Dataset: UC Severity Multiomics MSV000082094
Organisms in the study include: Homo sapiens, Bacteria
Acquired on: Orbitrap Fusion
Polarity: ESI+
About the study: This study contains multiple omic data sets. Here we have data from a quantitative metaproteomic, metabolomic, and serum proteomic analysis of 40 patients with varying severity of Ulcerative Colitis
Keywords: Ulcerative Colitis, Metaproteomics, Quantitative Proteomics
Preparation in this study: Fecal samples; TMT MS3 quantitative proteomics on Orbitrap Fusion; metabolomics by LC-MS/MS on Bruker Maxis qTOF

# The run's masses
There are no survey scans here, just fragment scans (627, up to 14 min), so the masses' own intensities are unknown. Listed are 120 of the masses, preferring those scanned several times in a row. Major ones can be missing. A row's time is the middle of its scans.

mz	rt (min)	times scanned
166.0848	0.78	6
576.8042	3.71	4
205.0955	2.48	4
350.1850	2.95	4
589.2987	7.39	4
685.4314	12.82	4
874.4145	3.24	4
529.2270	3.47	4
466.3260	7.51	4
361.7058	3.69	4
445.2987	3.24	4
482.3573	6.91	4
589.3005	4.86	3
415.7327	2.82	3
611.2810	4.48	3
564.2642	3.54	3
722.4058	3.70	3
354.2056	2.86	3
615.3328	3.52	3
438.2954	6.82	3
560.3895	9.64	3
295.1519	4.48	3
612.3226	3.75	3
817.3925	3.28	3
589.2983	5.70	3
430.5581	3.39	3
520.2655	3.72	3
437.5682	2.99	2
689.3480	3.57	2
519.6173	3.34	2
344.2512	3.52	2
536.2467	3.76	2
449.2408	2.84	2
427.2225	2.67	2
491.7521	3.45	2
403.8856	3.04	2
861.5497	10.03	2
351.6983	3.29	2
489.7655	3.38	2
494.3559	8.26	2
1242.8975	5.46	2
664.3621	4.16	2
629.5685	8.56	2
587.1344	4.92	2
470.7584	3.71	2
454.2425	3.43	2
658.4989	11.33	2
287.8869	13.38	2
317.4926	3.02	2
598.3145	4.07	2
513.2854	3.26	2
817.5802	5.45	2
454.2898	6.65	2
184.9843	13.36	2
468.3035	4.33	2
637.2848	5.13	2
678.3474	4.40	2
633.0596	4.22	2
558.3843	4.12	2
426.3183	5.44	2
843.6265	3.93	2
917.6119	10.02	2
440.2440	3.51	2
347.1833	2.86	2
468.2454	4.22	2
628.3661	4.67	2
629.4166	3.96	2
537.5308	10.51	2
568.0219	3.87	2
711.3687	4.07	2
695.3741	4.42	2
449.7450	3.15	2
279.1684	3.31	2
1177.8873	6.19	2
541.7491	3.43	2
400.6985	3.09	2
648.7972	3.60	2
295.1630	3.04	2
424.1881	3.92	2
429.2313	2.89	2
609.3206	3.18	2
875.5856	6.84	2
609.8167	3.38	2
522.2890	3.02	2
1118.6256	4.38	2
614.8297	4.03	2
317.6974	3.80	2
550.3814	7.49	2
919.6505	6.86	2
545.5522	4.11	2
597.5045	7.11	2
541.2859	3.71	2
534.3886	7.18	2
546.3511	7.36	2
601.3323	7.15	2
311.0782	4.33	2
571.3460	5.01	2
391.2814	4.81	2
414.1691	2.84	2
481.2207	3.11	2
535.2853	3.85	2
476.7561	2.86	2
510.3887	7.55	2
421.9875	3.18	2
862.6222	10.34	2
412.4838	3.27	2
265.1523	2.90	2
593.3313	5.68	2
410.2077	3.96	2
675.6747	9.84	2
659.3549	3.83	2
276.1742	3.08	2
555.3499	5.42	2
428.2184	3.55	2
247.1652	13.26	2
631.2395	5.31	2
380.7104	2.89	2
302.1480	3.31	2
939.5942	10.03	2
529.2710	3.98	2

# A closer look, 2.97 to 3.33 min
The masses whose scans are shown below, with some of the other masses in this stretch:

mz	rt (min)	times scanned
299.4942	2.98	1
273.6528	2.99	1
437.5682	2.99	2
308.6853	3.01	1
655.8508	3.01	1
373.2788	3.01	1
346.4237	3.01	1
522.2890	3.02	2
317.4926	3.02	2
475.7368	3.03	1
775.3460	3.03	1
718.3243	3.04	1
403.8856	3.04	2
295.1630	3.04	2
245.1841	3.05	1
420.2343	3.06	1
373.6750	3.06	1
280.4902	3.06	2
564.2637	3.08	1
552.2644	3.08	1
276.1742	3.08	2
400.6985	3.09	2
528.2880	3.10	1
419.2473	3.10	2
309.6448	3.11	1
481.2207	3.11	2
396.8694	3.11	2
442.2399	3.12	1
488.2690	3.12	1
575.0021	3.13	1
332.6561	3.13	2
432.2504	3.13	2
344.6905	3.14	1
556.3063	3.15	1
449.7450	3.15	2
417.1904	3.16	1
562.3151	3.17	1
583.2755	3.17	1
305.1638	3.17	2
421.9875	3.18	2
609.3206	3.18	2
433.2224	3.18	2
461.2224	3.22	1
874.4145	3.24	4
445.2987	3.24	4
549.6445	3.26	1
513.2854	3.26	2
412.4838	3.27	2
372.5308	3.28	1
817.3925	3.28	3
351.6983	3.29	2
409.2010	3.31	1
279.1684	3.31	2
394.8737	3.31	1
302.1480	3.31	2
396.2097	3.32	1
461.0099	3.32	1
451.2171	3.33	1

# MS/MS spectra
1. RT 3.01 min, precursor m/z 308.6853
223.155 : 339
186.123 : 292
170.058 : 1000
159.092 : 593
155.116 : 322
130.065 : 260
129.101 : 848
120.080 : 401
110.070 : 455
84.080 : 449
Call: By mass alone: 84.080 C5H10N+.

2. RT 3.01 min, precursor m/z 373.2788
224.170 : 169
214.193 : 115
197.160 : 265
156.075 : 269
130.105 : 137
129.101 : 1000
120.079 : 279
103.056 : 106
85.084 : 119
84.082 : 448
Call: Tentative composition C18H37N4O4+.
Fragment ions: m/z 129.101 C6H13N2O+; m/z 156.075 C6H10N3O2+
Chance of each structure for C18H36N4O4 [M+H]+: Lys-Ile-Ile, CCC(C)C(NC(=O)C(NC(=O)C(N)CCCCN)C(C)CC)C(=O)O (0.10); Leu-Lys-Leu, CC(C)CC(N)C(=O)NC(CCCCN)C(=O)NC(CC(C)C)C(=O)O (0.08); Ile-Lys-Ile, CCC(C)C(N)C(=O)NC(CCCCN)C(=O)NC(C(=O)O)C(C)CC (0.07); Lys-Ile-Leu, CCC(C)C(NC(=O)C(N)CCCCN)C(=O)NC(CC(C)C)C(=O)O (0.06); Ile-Lys-Leu, CCC(C)C(N)C(=O)NC(CCCCN)C(=O)NC(CC(C)C)C(=O)O (0.06); none of these (0.63)

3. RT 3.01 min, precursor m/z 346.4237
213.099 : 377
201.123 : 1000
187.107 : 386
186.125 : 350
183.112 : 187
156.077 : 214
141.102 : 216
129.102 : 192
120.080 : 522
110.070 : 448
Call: No annotation.

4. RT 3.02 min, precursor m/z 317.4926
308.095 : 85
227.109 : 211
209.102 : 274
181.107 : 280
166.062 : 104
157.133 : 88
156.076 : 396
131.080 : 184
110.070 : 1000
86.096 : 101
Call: By mass alone: 86.096 C5H12N+.

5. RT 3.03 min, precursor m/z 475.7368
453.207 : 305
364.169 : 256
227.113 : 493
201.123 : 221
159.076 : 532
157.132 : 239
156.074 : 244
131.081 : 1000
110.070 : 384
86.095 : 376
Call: By mass alone: 86.095 C5H12N+.

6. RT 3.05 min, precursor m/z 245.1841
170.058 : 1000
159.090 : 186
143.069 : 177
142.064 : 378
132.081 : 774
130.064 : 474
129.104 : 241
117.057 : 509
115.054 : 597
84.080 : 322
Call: By mass alone: 84.080 C5H10N+.

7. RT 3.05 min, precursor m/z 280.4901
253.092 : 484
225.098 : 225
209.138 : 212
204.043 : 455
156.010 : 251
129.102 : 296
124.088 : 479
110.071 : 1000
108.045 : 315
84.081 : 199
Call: Not annotated.

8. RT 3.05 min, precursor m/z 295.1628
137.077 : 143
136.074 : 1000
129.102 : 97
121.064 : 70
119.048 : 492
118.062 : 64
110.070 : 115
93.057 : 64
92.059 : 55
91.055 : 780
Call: Likely H-Tyr-Leu-OH, CC(C)CC(NC(=O)C(N)Cc1ccc(O)cc1)C(=O)O or a close isomer (C15H22N2O4, [M+H]+). Likely class: Carboxylic acids and derivatives.
Fragment ions: m/z 91.055 C7H7+; m/z 119.048 C8H7O+; m/z 121.064 C8H9O+; m/z 129.102 C6H13N2O+; m/z 136.074 C8H10NO+
Chance of each structure for C15H22N2O4 [M+H]+: H-Tyr-Leu-OH, CC(C)CC(NC(=O)C(N)Cc1ccc(O)cc1)C(=O)O (0.38); H-Tyr-Ile-OH, CCC(C)C(NC(=O)C(N)Cc1ccc(O)cc1)C(=O)O (0.09); none of these (0.53)

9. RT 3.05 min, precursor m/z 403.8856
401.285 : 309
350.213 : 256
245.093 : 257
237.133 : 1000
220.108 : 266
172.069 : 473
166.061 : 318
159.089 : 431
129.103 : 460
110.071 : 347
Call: By mass alone: 172.069 C6H10N3O3+, 129.103 C6H13N2O+.

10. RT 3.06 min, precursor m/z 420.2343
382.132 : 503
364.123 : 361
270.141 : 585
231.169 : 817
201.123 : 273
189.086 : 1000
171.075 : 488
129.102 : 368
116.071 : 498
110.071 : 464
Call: By mass alone: 116.071 C5H10NO2+.

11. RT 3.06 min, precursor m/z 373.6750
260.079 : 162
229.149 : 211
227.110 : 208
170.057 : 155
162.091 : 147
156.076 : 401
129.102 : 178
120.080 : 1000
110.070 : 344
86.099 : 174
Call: By mass alone: 129.102 C6H13N2O+.

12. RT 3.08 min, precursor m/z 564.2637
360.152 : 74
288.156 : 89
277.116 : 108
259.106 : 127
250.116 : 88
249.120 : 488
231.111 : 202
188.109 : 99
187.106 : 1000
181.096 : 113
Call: Likely formula C26H37N5O9 ([M+H]+, ion C26H38N5O9+). Likely class: Polypeptides.
Fragment ions: m/z 181.096 C9H13N2O2+; m/z 187.106 C8H15N2O3+; m/z 231.111 C13H15N2O2+; m/z 250.116 C12H16N3O3+; m/z 259.106 C14H15N2O3+; m/z 277.116 C14H17N2O4+
Chance of each structure for C26H37N5O9 [M+H]+: CC(NC(=O)C1CCCN1C(=O)C(NC(=O)C(Cc1ccccc1)NC(=O)C(N)CCC(=O)O)C(C)O)C(=O)O (in silico) (0.20); none of these (0.80)

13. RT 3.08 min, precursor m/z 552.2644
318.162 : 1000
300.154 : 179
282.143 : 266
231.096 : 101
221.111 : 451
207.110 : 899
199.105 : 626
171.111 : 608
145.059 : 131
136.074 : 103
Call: Likely formula C25H37N5O9 ([M+H]+, ion C25H38N5O9+).
Fragment ions: m/z 136.074 C8H10NO+; m/z 145.059 C5H9N2O3+; m/z 171.111 C8H15N2O2+; m/z 231.096 C9H15N2O5+; m/z 282.143 C13H20N3O4+; m/z 300.154 C13H22N3O5+
Chance of each structure for C25H37N5O9 [M+H]+: CC(O)C(NC(=O)C(NC(=O)C1CCCN1C(=O)C(Cc1ccccc1)NC(=O)C(N)CO)C(C)O)C(=O)O (in silico) (0.19); none of these (0.81)

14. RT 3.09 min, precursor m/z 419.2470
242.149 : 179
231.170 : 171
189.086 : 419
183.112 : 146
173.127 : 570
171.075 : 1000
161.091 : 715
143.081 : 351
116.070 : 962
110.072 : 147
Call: Tentatively CC(C)CC(NC(=O)C(NC(=O)C(NC(=O)C(N)CO)C(C)O)C(C)C)C(=O)O or a related isomer (C18H34N4O7, [M+H]+).
Fragment ions: m/z 116.070 C5H10NO2+; m/z 143.081 C6H11N2O2+; m/z 161.091 C6H13N2O3+; m/z 171.075 C7H11N2O3+; m/z 173.127 C8H17N2O2+; m/z 183.112 C9H15N2O2+; m/z 189.086 C7H13N2O4+; m/z 231.170 C11H23N2O3+; m/z 242.149 C11H20N3O3+
Chance of each structure for C18H34N4O7 [M+H]+: CC(C)CC(NC(=O)C(NC(=O)C(NC(=O)C(N)CO)C(C)O)C(C)C)C(=O)O (0.22); CCC(C)C(NC(=O)C(NC(=O)C(NC(=O)C(N)CO)C(C)O)C(C)C)C(=O)O (in silico) (0.04); none of these (0.74)

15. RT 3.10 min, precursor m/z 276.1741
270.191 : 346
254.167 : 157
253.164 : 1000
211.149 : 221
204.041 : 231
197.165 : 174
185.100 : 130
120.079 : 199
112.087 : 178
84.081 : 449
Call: By mass alone: 84.081 C5H10N+.

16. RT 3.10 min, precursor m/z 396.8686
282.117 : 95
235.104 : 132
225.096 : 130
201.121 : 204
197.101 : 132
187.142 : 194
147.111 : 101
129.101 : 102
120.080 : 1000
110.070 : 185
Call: By mass alone: 147.111 C6H15N2O2+.

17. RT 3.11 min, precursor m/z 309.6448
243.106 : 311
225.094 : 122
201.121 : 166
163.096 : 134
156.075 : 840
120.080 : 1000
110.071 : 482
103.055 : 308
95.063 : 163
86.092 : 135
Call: Unassigned.

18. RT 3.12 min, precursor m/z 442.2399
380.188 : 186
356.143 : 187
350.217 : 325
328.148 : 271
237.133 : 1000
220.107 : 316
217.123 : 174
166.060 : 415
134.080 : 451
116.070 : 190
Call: By mass alone: 134.080 C5H12NO3+, 116.070 C5H10NO2+.

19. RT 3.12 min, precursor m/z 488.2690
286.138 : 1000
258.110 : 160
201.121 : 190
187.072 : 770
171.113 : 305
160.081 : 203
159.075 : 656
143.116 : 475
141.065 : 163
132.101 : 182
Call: Likely formula C21H37N5O8 ([M+H]+, ion C21H38N5O8+).
Fragment ions: m/z 132.101 C6H14NO2+; m/z 141.065 C6H9N2O2+; m/z 143.116 C7H15N2O+; m/z 159.075 C6H11N2O3+; m/z 171.113 C8H15N2O2+; m/z 187.072 C7H11N2O4+; m/z 201.121 C9H17N2O3+; m/z 286.138 C12H20N3O5+
Chance of each structure for C21H37N5O8 [M+H]+: CC(C)CC(NC(=O)C(C)NC(=O)C(CC(=O)O)NC(=O)C(C)NC(=O)C(N)C(C)C)C(=O)O (in silico) (0.08); CCC(C)C(NC(=O)C(C)NC(=O)C(CC(=O)O)NC(=O)C(C)NC(=O)C(N)C(C)C)C(=O)O (in silico) (0.03); none of these (0.89)

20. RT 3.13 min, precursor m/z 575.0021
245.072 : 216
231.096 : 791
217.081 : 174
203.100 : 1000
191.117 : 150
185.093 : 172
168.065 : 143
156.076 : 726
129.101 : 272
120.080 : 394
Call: Unassigned.

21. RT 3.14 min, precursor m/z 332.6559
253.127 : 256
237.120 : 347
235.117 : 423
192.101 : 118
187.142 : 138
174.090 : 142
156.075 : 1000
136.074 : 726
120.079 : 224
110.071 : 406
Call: Unknown.

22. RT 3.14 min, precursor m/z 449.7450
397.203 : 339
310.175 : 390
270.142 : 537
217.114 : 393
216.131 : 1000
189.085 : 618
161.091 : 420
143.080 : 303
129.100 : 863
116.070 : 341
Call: By mass alone: 116.070 C5H10NO2+.

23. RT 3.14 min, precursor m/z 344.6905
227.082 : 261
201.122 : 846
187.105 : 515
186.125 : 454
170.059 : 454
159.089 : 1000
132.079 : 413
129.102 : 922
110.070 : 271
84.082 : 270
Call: By mass alone: 129.102 C6H13N2O+.

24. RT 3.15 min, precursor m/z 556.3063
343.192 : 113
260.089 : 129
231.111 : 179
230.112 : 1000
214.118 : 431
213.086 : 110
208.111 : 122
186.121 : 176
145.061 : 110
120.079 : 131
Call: Tentative composition C24H42N7O8+. This scan alone may not settle the call.
Fragment ions: m/z 145.061 C5H9N2O3+; m/z 208.111 C15H14N+; m/z 214.118 C9H16N3O3+; m/z 231.111 C13H15N2O2+; m/z 343.192 C10H27N6O7+
Chance of each structure for C24H41N7O8 [M+H]+: CCC(C)C(NC(=O)C(N)CC(N)=O)C(=O)NC(C(=O)N1CCCC1C(=O)NC(CC(N)=O)C(=O)O)C(C)C (in silico) (0.09); CC(C)CC(NC(=O)C(N)CC(N)=O)C(=O)NC(C(=O)N1CCCC1C(=O)NC(CC(N)=O)C(=O)O)C(C)C (in silico) (0.03); CC(NC(=O)CN)C(=O)NC(C(=O)NC(C(=O)N1CCCC1C(=O)NC(CC(N)=O)C(=O)O)C(C)C)C(C)C (0.03); none of these (0.85)

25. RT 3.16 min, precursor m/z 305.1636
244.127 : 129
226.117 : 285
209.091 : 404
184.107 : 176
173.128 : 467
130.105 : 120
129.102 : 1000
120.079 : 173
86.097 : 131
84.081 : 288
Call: By mass alone: 86.097 C5H12N+, 84.081 C5H10N+.

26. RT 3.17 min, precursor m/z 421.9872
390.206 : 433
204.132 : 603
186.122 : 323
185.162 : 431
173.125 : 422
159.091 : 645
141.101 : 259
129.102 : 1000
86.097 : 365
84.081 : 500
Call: By mass alone: 129.102 C6H13N2O+, 86.097 C5H12N+, 84.081 C5H10N+.

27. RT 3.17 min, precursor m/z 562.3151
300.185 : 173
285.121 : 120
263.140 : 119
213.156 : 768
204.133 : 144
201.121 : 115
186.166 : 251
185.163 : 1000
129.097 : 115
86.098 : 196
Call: Unknown.

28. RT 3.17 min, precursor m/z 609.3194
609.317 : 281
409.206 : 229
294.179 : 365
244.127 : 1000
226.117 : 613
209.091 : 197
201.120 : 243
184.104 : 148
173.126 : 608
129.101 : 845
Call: Likely formula C28H44N6O9 ([M+H]+, ion C28H45N6O9+).
Fragment ions: m/z 129.101 C6H13N2O+; m/z 209.091 C10H13N2O3+; m/z 226.117 C10H16N3O3+; m/z 244.127 C10H18N3O4+; m/z 294.179 C15H24N3O3+; m/z 409.206 C19H29N4O6+; m/z 609.317 C28H45N6O9+ precursor
Chance of each structure for C28H44N6O9 [M+H]+: CC(C)CC(NC(=O)C(N)CO)C(=O)NC(CC(=O)O)C(=O)NC(CCCCN)C(=O)NC(Cc1ccccc1)C(=O)O (in silico) (0.07); CCC(C)C(NC(=O)C(N)CO)C(=O)NC(CC(=O)O)C(=O)NC(CCCCN)C(=O)NC(Cc1ccccc1)C(=O)O (in silico) (0.06); none of these (0.87)

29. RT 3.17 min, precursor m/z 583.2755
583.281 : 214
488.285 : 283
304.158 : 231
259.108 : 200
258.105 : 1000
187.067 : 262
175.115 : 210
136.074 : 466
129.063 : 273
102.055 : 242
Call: By mass alone: 102.055 C4H8NO2+.

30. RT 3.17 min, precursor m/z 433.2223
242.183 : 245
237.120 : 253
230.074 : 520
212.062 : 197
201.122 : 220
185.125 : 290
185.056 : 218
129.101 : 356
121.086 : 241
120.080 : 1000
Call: No annotation.

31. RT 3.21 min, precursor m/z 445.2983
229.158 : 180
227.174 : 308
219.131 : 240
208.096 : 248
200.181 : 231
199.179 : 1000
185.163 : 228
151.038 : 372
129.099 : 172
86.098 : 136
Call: Likely formula C21H40N4O6 ([M+H]+, ion C21H41N4O6+). This scan alone may not settle the call.
Fragment ions: m/z 151.038 C8H7O3+; m/z 185.163 C10H21N2O+; m/z 199.179 C11H23N2O+; m/z 208.096 C11H14NO3+; m/z 219.131 C9H19N2O4+; m/z 227.174 C12H23N2O2+; m/z 229.158 C16H21O+

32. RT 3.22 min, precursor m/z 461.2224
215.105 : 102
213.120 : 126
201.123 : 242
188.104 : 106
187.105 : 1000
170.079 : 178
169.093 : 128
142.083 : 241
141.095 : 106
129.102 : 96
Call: Unknown.

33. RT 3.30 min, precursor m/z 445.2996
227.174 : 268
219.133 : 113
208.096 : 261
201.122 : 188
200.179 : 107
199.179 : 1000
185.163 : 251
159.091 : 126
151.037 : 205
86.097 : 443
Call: Tentative composition C21H41N4O6+. This spectrum alone may not be enough to confirm it.
Fragment ions: m/z 86.097 C5H12N+; m/z 151.037 C8H7O3+; m/z 159.091 C10H11N2+; m/z 185.163 C10H21N2O+; m/z 199.179 C11H23N2O+; m/z 201.122 C9H17N2O3+; m/z 208.096 C11H14NO3+; m/z 219.133 C9H19N2O4+; m/z 227.174 C12H23N2O2+

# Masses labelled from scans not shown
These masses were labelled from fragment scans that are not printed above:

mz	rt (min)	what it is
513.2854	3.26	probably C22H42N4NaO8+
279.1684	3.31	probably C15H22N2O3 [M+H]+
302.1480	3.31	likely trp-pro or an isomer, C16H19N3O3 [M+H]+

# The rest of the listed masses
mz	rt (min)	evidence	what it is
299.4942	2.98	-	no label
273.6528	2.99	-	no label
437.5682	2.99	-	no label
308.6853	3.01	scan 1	no label
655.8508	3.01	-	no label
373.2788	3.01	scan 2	tentatively C18H37N4O4+
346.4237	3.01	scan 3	no label
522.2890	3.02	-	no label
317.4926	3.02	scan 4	no label
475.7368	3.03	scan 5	no label
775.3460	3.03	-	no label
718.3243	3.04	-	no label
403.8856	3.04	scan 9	no label
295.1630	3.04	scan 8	likely H-Tyr-Leu-OH or an isomer, C15H22N2O4 [M+H]+
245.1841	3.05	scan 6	no label
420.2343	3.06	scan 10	no label
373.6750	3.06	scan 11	no label
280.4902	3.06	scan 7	no label
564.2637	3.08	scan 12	probably C26H37N5O9 [M+H]+
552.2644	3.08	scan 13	probably C25H37N5O9 [M+H]+
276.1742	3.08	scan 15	no label
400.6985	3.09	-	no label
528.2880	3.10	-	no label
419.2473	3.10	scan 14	tentatively CC(C)CC(NC(=O)C(NC(=O)C(NC(=O)C(N)CO)C(C)O)C(C)C)C(=O)O or an isomer, C18H34N4O7 [M+H]+
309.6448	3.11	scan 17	no label
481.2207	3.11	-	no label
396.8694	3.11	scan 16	no label
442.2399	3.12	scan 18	no label
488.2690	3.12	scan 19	probably C21H37N5O8 [M+H]+
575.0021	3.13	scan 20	no label
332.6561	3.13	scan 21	no label
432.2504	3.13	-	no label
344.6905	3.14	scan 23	no label
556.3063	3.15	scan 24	tentatively C24H42N7O8+
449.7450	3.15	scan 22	no label
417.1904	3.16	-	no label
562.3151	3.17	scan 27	no label
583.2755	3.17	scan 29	no label
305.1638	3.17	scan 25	no label
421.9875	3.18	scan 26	no label
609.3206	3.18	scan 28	probably C28H44N6O9 [M+H]+
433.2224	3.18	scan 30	no label
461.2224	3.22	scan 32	no label
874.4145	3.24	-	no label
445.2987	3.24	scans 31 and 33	probably C21H40N4O6 [M+H]+
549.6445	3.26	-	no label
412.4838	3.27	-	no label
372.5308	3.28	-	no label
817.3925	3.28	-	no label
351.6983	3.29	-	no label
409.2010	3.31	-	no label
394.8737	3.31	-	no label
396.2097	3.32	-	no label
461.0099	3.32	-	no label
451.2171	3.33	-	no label